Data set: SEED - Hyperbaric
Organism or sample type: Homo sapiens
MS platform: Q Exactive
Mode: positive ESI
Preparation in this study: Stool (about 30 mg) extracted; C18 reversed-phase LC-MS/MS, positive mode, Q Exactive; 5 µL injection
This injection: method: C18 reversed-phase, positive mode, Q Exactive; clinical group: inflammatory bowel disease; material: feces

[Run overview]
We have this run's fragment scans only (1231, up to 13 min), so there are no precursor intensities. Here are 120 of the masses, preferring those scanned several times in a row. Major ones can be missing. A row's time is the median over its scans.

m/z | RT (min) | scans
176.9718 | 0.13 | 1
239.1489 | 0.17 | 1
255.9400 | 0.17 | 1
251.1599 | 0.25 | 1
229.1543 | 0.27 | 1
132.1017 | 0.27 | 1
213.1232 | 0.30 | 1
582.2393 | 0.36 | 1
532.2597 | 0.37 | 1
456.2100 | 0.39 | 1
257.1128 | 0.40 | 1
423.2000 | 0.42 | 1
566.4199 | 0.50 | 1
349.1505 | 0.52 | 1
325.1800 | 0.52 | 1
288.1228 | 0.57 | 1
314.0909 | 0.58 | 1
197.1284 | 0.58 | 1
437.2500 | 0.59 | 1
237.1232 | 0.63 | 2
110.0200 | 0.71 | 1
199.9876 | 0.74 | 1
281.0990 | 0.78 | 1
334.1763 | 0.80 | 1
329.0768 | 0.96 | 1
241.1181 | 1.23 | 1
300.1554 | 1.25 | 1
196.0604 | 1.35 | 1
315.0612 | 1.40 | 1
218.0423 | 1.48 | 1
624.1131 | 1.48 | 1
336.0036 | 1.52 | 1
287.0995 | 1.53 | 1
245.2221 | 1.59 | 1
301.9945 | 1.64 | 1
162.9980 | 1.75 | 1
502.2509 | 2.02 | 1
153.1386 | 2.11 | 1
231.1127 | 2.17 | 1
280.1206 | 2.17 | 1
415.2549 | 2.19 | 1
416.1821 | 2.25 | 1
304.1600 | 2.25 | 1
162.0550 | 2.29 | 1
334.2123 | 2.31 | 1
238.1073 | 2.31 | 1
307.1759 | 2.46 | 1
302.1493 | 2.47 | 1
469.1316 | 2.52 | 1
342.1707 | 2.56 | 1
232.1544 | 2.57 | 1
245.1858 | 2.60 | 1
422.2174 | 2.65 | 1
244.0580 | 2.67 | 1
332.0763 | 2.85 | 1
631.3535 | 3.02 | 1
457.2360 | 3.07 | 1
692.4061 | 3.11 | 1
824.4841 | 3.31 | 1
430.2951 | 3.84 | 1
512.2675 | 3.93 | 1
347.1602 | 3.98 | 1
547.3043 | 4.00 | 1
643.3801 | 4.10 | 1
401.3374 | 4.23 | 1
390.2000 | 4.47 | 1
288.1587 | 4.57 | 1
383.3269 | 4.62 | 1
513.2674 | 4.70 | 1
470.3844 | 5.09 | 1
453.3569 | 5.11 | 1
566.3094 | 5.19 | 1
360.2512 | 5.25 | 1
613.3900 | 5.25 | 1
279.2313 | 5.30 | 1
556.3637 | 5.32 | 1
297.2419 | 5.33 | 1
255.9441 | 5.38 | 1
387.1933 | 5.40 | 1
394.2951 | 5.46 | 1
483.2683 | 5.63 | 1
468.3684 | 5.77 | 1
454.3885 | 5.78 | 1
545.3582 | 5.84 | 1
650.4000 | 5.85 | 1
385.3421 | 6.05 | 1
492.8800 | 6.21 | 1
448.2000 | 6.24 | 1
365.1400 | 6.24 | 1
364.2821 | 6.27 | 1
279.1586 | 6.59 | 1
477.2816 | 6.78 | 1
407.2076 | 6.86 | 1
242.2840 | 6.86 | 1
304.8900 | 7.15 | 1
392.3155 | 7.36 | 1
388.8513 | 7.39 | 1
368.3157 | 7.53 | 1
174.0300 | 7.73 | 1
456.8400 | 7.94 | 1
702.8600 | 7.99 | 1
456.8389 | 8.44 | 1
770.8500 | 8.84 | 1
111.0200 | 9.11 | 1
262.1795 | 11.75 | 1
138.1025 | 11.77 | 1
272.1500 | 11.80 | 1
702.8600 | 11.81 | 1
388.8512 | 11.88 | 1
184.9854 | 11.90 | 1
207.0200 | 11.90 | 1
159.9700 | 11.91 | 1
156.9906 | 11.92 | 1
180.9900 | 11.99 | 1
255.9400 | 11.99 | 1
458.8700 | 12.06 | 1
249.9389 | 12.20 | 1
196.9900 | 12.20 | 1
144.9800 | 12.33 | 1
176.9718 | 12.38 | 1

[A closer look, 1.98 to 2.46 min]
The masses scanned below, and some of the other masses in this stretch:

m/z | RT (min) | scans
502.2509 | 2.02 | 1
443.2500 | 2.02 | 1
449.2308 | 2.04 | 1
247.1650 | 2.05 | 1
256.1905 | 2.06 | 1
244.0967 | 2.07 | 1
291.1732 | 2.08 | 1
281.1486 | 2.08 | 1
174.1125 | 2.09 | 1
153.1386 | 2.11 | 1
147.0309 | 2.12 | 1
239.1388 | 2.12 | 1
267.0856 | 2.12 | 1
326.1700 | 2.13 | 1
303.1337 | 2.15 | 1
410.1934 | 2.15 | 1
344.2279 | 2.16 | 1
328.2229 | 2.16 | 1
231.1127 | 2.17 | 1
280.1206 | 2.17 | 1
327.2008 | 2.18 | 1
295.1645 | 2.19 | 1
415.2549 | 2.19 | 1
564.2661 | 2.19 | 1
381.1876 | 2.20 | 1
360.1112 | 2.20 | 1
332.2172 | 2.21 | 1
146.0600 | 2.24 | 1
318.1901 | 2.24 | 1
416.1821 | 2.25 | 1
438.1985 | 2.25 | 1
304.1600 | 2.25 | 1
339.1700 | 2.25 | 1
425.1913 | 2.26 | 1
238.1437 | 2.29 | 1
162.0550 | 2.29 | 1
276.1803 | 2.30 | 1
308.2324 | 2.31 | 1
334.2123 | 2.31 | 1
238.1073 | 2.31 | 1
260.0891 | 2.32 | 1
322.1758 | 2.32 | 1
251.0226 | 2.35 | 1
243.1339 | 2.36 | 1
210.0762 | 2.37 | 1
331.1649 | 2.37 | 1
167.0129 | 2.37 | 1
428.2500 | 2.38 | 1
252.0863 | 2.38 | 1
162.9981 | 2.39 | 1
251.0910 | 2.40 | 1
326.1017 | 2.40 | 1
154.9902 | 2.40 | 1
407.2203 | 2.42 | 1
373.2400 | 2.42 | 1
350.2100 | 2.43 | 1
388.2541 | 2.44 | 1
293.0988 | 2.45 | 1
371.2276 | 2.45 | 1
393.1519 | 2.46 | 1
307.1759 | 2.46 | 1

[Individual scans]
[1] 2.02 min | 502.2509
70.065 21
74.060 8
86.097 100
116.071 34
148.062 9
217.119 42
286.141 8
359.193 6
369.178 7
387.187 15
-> Likely formula C21H35N5O9 ([M+H]+, ion C21H36N5O9+). (p = 0.97).
Peak assignments:
70.065 = C4H8N+
74.060 = C3H8NO+
86.097 = C5H12N+
116.071 = C5H10NO2+
148.062 = C6H6N5+
217.119 = C9H17N2O4+
286.141 = C12H20N3O5+
359.193 = C15H27N4O6+
369.178 = C16H25N4O6+
387.187 = C16H27N4O7+

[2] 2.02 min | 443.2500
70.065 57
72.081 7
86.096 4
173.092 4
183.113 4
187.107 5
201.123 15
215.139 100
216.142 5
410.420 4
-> Likely formula C20H34N4O7 ([M+H]+, ion C20H35N4O7+). (p = 0.98). Likely class: Polypeptides.
Peak assignments:
70.065 = C4H8N+
72.081 = C4H10N+
86.096 = C5H12N+
173.092 = C7H13N2O3+
187.107 = C8H15N2O3+
201.123 = C9H17N2O3+
215.139 = C10H19N2O3+

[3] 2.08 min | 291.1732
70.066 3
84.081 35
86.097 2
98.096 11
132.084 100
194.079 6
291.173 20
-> Likely formula C13H26N2O3S ([M+H]+, ion C13H27N2O3S+). (p = 0.98).
Peak assignments:
84.081 = C5H10N+
98.096 = C6H12N+
132.084 = C6H14NS+
291.173 = C13H27N2O3S+ (precursor)

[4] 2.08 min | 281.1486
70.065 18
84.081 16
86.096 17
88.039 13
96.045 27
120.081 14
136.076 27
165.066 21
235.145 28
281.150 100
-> Formula candidates: C14H21N2O4+, score 0.65. The first would be C14H20N2O4 as [M+H]+. If C14H21N2O4+: assigned ions: 235.145 C13H19N2O2+, 165.066 C8H9N2O2+, 136.076 C8H10NO+, 120.081 C8H10N+, 96.045 C5H6NO+, 88.039 C3H6NO2+, 86.096 C5H12N+, 84.081 C5H10N+, 70.065 C4H8N+.

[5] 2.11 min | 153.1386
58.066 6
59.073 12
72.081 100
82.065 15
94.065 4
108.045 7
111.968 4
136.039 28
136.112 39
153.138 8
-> Composition C9H17N2+; not identified further. (p = 1.00).
Peak assignments:
58.066 = C3H8N+ (loss of C6H9N)
72.081 = C4H10N+ (loss of C5H7N)
82.065 = C5H8N+ (loss of C4H9N)
136.112 = C9H14N+ (loss of NH3)
153.138 = C9H17N2+ (precursor)

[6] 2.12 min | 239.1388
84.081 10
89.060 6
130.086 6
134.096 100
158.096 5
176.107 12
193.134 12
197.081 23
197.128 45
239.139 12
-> Likely formula C12H18N2O3 ([M+H]+, ion C12H19N2O3+). (p = 0.98).
Chance of each structure for C12H18N2O3 [M+H]+:
0.13 CC(=O)NC(CCCCn1cccc1)C(=O)O (in silico)
0.06 CC(=O)c1cccn1CCCCC(N)C(=O)O (in silico)
0.81 not listed
Peak assignments:
84.081 = C5H10N+
130.086 = C6H12NO2+
134.096 = C9H12N+
158.096 = C11H12N+
176.107 = C11H14NO+ (loss of CH5NO2)
193.134 = C11H17N2O+ (loss of CH2O2)
197.128 = C10H17N2O2+ (loss of C2H2O)
239.139 = C12H19N2O3+ (precursor)

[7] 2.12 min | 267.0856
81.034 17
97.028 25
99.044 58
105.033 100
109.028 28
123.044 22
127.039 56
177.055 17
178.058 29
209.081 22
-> Precursor loses C6H10O5 to 105.033. Small ions: 127.039 C6H7O3+, 123.044 C7H7O2+, 109.028 C6H5O2+, 99.044 C5H7O2+, 97.028 C5H5O2+, 81.034 C5H5O+.

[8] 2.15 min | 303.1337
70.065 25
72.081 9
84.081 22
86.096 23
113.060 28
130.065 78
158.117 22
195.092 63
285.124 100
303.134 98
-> Likely formula C16H18N2O4 ([M+H]+, ion C16H19N2O4+). (p = 0.76).
Peak assignments:
70.065 = C4H8N+
72.081 = C4H10N+
84.081 = C5H10N+
86.096 = C5H12N+
113.060 = C6H9O2+
130.065 = C9H8N+
195.092 = C13H11N2+
285.124 = C16H17N2O3+ (loss of H2O)
303.134 = C16H19N2O4+ (precursor)

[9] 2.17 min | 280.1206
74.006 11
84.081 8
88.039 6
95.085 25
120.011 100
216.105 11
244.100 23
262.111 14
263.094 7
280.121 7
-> Likely formula C11H21NO5S ([M+H]+, ion C11H22NO5S+). (p = 0.98).
Chance of each structure for C11H21NO5S [M+H]+:
0.15 CCCCCC(O)C(SCC(N)C(=O)O)C(=O)O (in silico)
0.85 not listed
Peak assignments:
74.006 = C2H4NS+
84.081 = C5H10N+
88.039 = C3H6NO2+
95.085 = C7H11+
120.011 = C3H6NO2S+
216.105 = C10H18NO2S+ (loss of CH2O2 + H2O)
244.100 = C11H18NO3S+ (loss of 2 H2O)
262.111 = C11H20NO4S+ (loss of H2O)
263.094 = C11H19O5S+ (loss of NH3)
280.121 = C11H22NO5S+ (precursor)

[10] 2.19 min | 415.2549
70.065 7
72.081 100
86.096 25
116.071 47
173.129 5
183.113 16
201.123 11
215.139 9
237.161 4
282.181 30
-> Likely formula C19H34N4O6 ([M+H]+, ion C19H35N4O6+). (p = 1.00).
Chance of each structure for C19H34N4O6 [M+H]+:
0.16 CCC(C)C(N)C(=O)NC(CO)C(=O)NC(C(=O)N1CCCC1C(=O)O)C(C)C (in silico)
0.84 not listed
Peak assignments:
70.065 = C4H8N+
72.081 = C4H10N+
86.096 = C5H12N+
116.071 = C5H10NO2+
173.129 = C8H17N2O2+
183.113 = C9H15N2O2+
201.123 = C9H17N2O3+
215.139 = C10H19N2O3+
282.181 = C14H24N3O3+

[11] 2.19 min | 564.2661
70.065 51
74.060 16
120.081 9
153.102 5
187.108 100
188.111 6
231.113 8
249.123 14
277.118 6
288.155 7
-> Composition C26H38N5O9+; not identified further. (p = 1.00).
Peak assignments:
70.065 = C4H8N+
74.060 = C3H8NO+
120.081 = C8H10N+
153.102 = C8H13N2O+
187.108 = C8H15N2O3+
231.113 = C13H15N2O2+
249.123 = C13H17N2O3+
277.118 = C14H17N2O4+
288.155 = C12H22N3O5+

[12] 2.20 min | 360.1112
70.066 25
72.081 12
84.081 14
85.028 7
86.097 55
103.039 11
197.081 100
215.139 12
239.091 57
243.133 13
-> Small ions: 103.039 C4H7O3+, 86.097 C5H12N+, 85.028 C4H5O2+, 84.081 C5H10N+, 72.081 C4H10N+, 70.066 C4H8N+.

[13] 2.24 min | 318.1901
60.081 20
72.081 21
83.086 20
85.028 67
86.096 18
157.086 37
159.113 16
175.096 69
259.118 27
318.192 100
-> Fragments are those of a acylcarnitine. Mass fits CAR 8:1;O2, C15H27NO6, as [M+H]+.
Peak assignments:
60.081 = C3H10N+
72.081 = C4H10N+
83.086 = C6H11+
85.028 = C4H5O2+
86.096 = C5H12N+
157.086 = C8H13O3+
175.096 = C8H15O4+
259.118 = C12H19O6+ (loss of C3H9N)
318.192 = C15H28NO6+ (precursor)

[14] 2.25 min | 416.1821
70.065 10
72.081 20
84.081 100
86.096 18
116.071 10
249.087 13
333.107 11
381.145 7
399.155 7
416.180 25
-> Ion formula probably C21H26N3O6+. (p = 0.80).
Chance of each structure for C21H25N3O6 [M+H]+:
0.20 COC(=O)C1=C(C)NC(C)=C(C(=O)OC2CCCNC2)C1c1cccc([N+](=O)[O-])c1
0.80 not listed
Peak assignments:
70.065 = C4H8N+
72.081 = C4H10N+
84.081 = C5H10N+
86.096 = C5H12N+
116.071 = C5H10NO2+
249.087 = C12H13N2O4+
381.145 = C21H21N2O5+ (loss of H2O + NH3)
399.155 = C21H23N2O6+ (loss of NH3)
416.180 = C21H26N3O6+ (precursor)

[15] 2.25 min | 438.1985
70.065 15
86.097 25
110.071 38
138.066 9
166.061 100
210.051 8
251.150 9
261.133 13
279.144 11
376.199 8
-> Likely formula C19H27N5O7 ([M+H]+, ion C19H28N5O7+). (p = 0.86).
Peak assignments:
70.065 = C4H8N+
86.097 = C5H12N+
110.071 = C5H8N3+
138.066 = C6H8N3O+
166.061 = C7H8N3O2+
210.051 = C8H8N3O4+
251.150 = C12H19N4O2+
261.133 = C12H21O6+
376.199 = C18H26N5O4+ (loss of CH2O3)

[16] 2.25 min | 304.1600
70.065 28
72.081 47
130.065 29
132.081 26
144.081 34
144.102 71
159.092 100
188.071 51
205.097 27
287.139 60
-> Small ions: 159.092 C10H11N2+, 72.081 C4H10N+, 70.065 C4H8N+.

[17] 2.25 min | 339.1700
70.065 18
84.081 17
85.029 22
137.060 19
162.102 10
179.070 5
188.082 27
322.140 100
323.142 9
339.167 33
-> Small ions: 162.102 C9H12N3+, 85.029 C4H5O2+, 84.081 C5H10N+, 70.065 C4H8N+.

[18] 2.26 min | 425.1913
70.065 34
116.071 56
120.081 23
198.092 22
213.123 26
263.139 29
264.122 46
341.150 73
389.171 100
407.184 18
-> Likely formula C20H28N2O8 ([M+H]+, ion C20H29N2O8+). (p = 0.95).
Chance of each structure for C20H28N2O8 [M+H]+:
0.13 O=C(CNC(Cc1ccccc1)C(=O)N1CCCC1C(=O)O)C(O)C(O)C(O)CO (in silico)
0.04 O=C(O)C1CCCN1C(=O)C(Cc1ccccc1)NCC1(O)OC(CO)C(O)C1O (in silico)
0.83 not listed
Peak assignments:
70.065 = C4H8N+
116.071 = C5H10NO2+
120.081 = C8H10N+
198.092 = C13H12NO+
213.123 = C10H17N2O3+
263.139 = C14H19N2O3+
264.122 = C14H18NO4+
341.150 = C19H21N2O4+
389.171 = C20H25N2O6+ (loss of 2 H2O)

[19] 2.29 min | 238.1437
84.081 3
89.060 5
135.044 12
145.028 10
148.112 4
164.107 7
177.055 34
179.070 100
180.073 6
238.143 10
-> Likely formula C13H20NO3 ([M]+, ion C13H20NO3+). (p = 0.81).
Chance of each structure for C13H20NO3 [M]+:
0.38 2-(4-methoxybenzoyl)oxyethyl-trimethylazanium, COc1ccc(C(=O)OCC[N+](C)(C)C)cc1
0.04 COc1cccc(C(=O)OCC[N+](C)(C)C)c1 (in silico)
0.58 not listed
Peak assignments:
135.044 = C8H7O2+
148.112 = C10H14N+ (loss of C3H6O3)
164.107 = C10H14NO+ (loss of C3H6O2)
179.070 = C10H11O3+ (loss of C3H9N)
238.143 = C13H20NO3+ (precursor)

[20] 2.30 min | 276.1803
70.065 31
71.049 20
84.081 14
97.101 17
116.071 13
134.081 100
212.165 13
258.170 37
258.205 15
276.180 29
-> Likely formula C13H25NO5 ([M+H]+, ion C13H26NO5+). (p = 0.96).
Peak assignments:
70.065 = C4H8N+
71.049 = C4H7O+
84.081 = C5H10N+
97.101 = C7H13+
116.071 = C5H10NO2+
134.081 = C5H12NO3+
212.165 = C12H22NO2+ (loss of CH2O2 + H2O)
258.170 = C13H24NO4+ (loss of H2O)
276.180 = C13H26NO5+ (precursor)

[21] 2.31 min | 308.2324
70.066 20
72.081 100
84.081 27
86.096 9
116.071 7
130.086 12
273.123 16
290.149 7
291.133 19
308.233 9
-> Small ions: 130.086 C6H12NO2+, 116.071 C5H10NO2+, 86.096 C5H12N+, 84.081 C5H10N+, 72.081 C4H10N+, 70.066 C4H8N+. Formula candidates: C17H30N3O2+, score 0.13.

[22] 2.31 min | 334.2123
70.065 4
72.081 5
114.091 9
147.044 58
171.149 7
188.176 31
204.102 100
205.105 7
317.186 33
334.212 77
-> Composition C18H28N3O3+; not identified further. (p = 1.00).
Peak assignments:
72.081 = C4H10N+
114.091 = C6H12NO+
147.044 = C9H7O2+
171.149 = C9H19N2O+
188.176 = C9H22N3O+
204.102 = C12H14NO2+
317.186 = C18H25N2O3+ (loss of NH3)
334.212 = C18H28N3O3+ (precursor)

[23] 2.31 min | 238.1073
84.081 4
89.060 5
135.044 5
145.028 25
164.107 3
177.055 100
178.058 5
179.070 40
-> Composition C12H16NO4+; not identified further. (p = 0.99).
Peak assignments:
89.060 = C4H9O2+
135.044 = C8H7O2+
145.028 = C9H5O2+
177.055 = C10H9O3+ (loss of C2H7NO)
179.070 = C10H11O3+ (loss of C2H5NO)

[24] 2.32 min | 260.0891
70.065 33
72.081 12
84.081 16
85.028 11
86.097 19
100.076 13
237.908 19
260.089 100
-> Ion formula probably C12H15NNaO4+. (p = 0.50).
Peak assignments:
70.065 = C4H8N+
72.081 = C4H10N+
84.081 = C5H10N+
85.028 = C4H5O2+
86.097 = C5H12N+
100.076 = C5H10NO+
260.089 = C12H15NNaO4+ (precursor)

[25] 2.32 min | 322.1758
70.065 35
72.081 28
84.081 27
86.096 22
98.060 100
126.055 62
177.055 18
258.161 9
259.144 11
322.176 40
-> Likely formula C16H23N3O4 ([M+H]+, ion C16H24N3O4+). (p = 0.70).
Chance of each structure for C16H23N3O4 [M+H]+:
0.14 O=CC1CCCN1C(=O)C1CCCN1C(=O)C1CCCN1C=O (in silico)
0.86 not listed
Peak assignments:
70.065 = C4H8N+
72.081 = C4H10N+
84.081 = C5H10N+
86.096 = C5H12N+
98.060 = C5H8NO+
126.055 = C6H8NO2+
177.055 = C10H9O3+
258.161 = C15H20N3O+ (loss of CH2O2 + H2O)
259.144 = C15H19N2O2+ (loss of CH5NO2)
322.176 = C16H24N3O4+ (precursor)

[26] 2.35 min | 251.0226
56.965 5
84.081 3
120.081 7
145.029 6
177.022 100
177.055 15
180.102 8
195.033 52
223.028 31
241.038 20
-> Probably not a sample metabolite as such: calcium adduct ion, CaC10H11O5+. (p = 0.95)

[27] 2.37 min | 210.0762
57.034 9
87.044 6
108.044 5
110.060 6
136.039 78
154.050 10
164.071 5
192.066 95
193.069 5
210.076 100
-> [M+H]+ of C10H11NO4, probably 2-hydroxy-5-(propanoylamino)benzoic acid, CCC(=O)Nc1ccc(O)c(C(=O)O)c1. (p = 0.75).
Chance of each structure for C10H11NO4 [M+H]+:
0.75 2-hydroxy-5-(propanoylamino)benzoic acid, CCC(=O)Nc1ccc(O)c(C(=O)O)c1
0.05 5-amino-2-hydroxy-3-propanoylbenzoic acid, CCC(=O)c1cc(N)cc(C(=O)O)c1O
0.20 not listed
Peak assignments:
57.034 = C3H5O+
87.044 = C4H7O2+
108.044 = C6H6NO+
110.060 = C6H8NO+
136.039 = C7H6NO2+ (loss of C3H6O2)
154.050 = C7H8NO3+ (*Nc1ccc(O)c(C(=O)O)c1)
164.071 = C9H10NO2+ (loss of CH2O2)
192.066 = C10H10NO3+ (loss of H2O)
210.076 = C10H12NO4+ (precursor)

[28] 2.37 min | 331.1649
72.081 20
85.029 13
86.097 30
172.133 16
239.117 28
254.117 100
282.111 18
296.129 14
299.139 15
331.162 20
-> Likely formula C18H22N2O4 ([M+H]+, ion C18H23N2O4+). A better scan would help confirm this. (p = 0.78).
Peak assignments:
72.081 = C4H10N+
85.029 = C4H5O2+
86.097 = C5H12N+
172.133 = C9H18NO2+
239.117 = C15H15N2O+ (loss of C3H8O3)
254.117 = C16H16NO2+ (loss of C2H7NO2)
296.129 = C18H18NO3+ (loss of H2O + NH3)
299.139 = C17H19N2O3+ (loss of CH4O)
331.162 = C18H23N2O4+ (precursor)

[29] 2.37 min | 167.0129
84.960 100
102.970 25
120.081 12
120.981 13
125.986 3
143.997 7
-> Probably not a sample metabolite as such: calcium adduct ion, CaC5H7N2O2+. (p = 0.86)

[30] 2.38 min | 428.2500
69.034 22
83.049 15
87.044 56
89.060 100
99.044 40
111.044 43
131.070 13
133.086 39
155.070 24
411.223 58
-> Likely formula C18H34O10 ([M+NH4]+, ion C18H38NO10+). (p = 0.98).
Peak assignments:
69.034 = C4H5O+
83.049 = C5H7O+
87.044 = C4H7O2+
89.060 = C4H9O2+
99.044 = C5H7O2+
111.044 = C6H7O2+
131.070 = C6H11O3+
133.086 = C6H13O3+
155.070 = C8H11O3+
411.223 = C18H35O10+ (loss of NH3)

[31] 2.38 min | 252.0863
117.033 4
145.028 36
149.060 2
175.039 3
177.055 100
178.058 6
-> Composition C12H14NO5+; not identified further. (p = 0.99).
Peak assignments:
145.028 = C9H5O2+
177.055 = C10H9O3+ (loss of C2H5NO2)

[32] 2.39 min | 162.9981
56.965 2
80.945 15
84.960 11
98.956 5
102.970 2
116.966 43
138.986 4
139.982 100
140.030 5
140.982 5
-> Likely inorganic or metal-containing ion. (p = 0.80)

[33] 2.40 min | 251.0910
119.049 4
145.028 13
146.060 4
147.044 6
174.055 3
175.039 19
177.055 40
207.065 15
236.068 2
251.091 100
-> Composition C13H15O5+; not identified further. (p = 0.95).
Chance of each structure:
0.10 ethenyl (E)-3-(4-hydroxy-3,5-dimethoxyphenyl)prop-2-enoate, C=COC(=O)C=Cc1cc(OC)c(O)c(OC)c1 as [M+H]+
0.07 1-feruloyl-glycerol, COc1cc(C=CC(=O)OCC(O)CO)ccc1O as [M+H-H2O]+
0.83 not listed
Peak assignments:
119.049 = C8H7O+
145.028 = C9H5O2+
147.044 = C9H7O2+
175.039 = C10H7O3+ (loss of C3H8O2)
177.055 = C10H9O3+ (loss of C3H6O2)
207.065 = C11H11O4+ (loss of C2H4O)
251.091 = C13H15O5+ (precursor)

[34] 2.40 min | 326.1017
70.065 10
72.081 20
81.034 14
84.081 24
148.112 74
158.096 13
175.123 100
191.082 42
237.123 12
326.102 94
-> Small ions: 158.096 C11H12N+, 148.112 C10H14N+, 84.081 C5H10N+, 81.034 C5H5O+, 72.081 C4H10N+, 70.065 C4H8N+.

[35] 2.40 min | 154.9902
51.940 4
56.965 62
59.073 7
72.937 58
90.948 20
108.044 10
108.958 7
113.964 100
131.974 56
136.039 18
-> Likely inorganic or metal-containing ion. (p = 0.80)

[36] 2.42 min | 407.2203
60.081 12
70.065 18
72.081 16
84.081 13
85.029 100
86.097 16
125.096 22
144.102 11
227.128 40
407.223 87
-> Likely formula C18H34N2O6S ([M+H]+, ion C18H35N2O6S+). (p = 0.88).
Chance of each structure for C18H34N2O6S [M+H]+:
0.19 CCCCCC(CC(=O)OC(CC(=O)[O-])C[N+](C)(C)C)SCC(N)C(=O)O (in silico)
0.81 not listed
Peak assignments:
60.081 = C3H10N+
70.065 = C4H8N+
72.081 = C4H10N+
84.081 = C5H10N+
85.029 = C4H5O2+
86.097 = C5H12N+
125.096 = C8H13O+
144.102 = C7H14NO2+
227.128 = C12H19O4+
407.223 = C18H35N2O6S+ (precursor)

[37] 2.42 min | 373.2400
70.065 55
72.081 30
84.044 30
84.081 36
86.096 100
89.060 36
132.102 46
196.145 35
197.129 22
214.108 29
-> Small ions: 132.102 C6H14NO2+, 89.060 C4H9O2+, 86.096 C5H12N+, 84.081 C5H10N+, 84.044 C4H6NO+, 72.081 C4H10N+, 70.065 C4H8N+.

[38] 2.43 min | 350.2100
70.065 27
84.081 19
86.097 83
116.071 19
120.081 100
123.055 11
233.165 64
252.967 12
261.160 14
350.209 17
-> Small ions: 120.081 C8H10N+, 116.071 C5H10NO2+, 86.097 C5H12N+, 84.081 C5H10N+, 70.065 C4H8N+. Formula candidates: C15H32N3O4S+, score 0.14.

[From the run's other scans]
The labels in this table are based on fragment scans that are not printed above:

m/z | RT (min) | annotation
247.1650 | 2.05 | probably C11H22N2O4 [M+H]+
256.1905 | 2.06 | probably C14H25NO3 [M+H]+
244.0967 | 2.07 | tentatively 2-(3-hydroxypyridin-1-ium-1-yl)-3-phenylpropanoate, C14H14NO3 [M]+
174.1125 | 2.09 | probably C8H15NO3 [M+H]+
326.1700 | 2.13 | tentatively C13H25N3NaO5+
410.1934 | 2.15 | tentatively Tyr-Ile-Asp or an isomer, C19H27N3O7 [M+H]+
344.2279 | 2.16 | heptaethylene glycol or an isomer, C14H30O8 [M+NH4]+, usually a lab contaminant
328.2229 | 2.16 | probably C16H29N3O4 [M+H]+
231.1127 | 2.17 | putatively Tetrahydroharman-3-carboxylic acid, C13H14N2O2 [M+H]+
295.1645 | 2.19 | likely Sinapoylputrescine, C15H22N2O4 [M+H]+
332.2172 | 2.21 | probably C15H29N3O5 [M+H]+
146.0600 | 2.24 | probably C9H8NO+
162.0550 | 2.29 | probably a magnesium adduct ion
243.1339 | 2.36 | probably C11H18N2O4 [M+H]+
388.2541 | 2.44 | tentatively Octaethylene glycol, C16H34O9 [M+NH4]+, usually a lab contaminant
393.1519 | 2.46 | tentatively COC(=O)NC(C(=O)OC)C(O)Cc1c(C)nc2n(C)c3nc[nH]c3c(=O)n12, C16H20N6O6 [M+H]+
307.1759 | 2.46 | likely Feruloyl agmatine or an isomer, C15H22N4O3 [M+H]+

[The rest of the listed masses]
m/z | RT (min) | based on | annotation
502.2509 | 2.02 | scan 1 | probably C21H35N5O9 [M+H]+
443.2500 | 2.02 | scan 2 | probably C20H34N4O7 [M+H]+
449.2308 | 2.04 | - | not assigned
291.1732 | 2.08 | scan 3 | probably C13H26N2O3S [M+H]+
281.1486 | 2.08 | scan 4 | not assigned
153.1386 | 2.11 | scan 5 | C9H17N2+
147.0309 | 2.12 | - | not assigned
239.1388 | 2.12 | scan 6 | probably C12H18N2O3 [M+H]+
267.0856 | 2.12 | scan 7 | not assigned
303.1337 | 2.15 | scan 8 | probably C16H18N2O4 [M+H]+
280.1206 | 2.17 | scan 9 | probably C11H21NO5S [M+H]+
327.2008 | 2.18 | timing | probably [M+H]+ of the molecule that gives 344.2279 (heptaethylene glycol or an isomer), usually a lab contaminant
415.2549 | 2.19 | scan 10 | probably C19H34N4O6 [M+H]+
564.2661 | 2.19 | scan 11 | C26H38N5O9+
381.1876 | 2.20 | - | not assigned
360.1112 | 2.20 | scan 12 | not assigned
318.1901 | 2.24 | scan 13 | CAR 8:1;O2, C15H27NO6 [M+H]+
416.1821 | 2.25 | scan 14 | tentatively C21H26N3O6+
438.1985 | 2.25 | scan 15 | probably C19H27N5O7 [M+H]+
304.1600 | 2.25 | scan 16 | not assigned
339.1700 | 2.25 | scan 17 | not assigned
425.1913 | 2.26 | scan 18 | probably C20H28N2O8 [M+H]+
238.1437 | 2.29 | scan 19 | probably C13H20NO3 [M]+
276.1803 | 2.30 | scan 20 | probably C13H25NO5 [M+H]+
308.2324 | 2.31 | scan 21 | not assigned
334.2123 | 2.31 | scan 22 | C18H28N3O3+
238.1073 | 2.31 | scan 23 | C12H16NO4+
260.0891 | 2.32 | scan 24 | tentatively C12H15NNaO4+
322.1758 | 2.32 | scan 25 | probably C16H23N3O4 [M+H]+
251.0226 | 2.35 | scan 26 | probably a calcium adduct ion
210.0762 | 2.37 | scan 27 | likely 2-hydroxy-5-(propanoylamino)benzoic acid, C10H11NO4 [M+H]+
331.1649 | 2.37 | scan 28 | probably C18H22N2O4 [M+H]+
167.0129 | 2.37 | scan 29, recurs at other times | probably a calcium adduct ion (perhaps background, or a peak's tail)
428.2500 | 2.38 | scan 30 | probably C18H34O10 [M+NH4]+
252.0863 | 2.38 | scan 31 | C12H14NO5+
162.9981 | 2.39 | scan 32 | probably an inorganic or metal-containing ion
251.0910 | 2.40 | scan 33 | C13H15O5+
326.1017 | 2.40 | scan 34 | not assigned
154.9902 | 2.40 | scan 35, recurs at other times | probably an inorganic or metal-containing ion (perhaps background, or a peak's tail)
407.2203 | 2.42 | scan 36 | probably C18H34N2O6S [M+H]+
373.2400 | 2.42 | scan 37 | not assigned
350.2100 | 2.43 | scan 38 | not assigned
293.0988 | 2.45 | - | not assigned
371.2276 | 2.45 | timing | probably [M+H]+ of the molecule that gives 388.2541 (tentatively Octaethylene glycol), usually a lab contaminant

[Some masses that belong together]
- At 2.16 min, 2 masses probably come from one molecule, heptaethylene glycol or an isomer (C14H30O8), usually a lab contaminant: 344.2279 [M+NH4]+ and 327.2008 [M+H]+.
- At 2.44 min, 2 masses probably come from one molecule, tentatively Octaethylene glycol (C16H34O9), usually a lab contaminant: 388.2541 [M+NH4]+ and 371.2276 [M+H]+.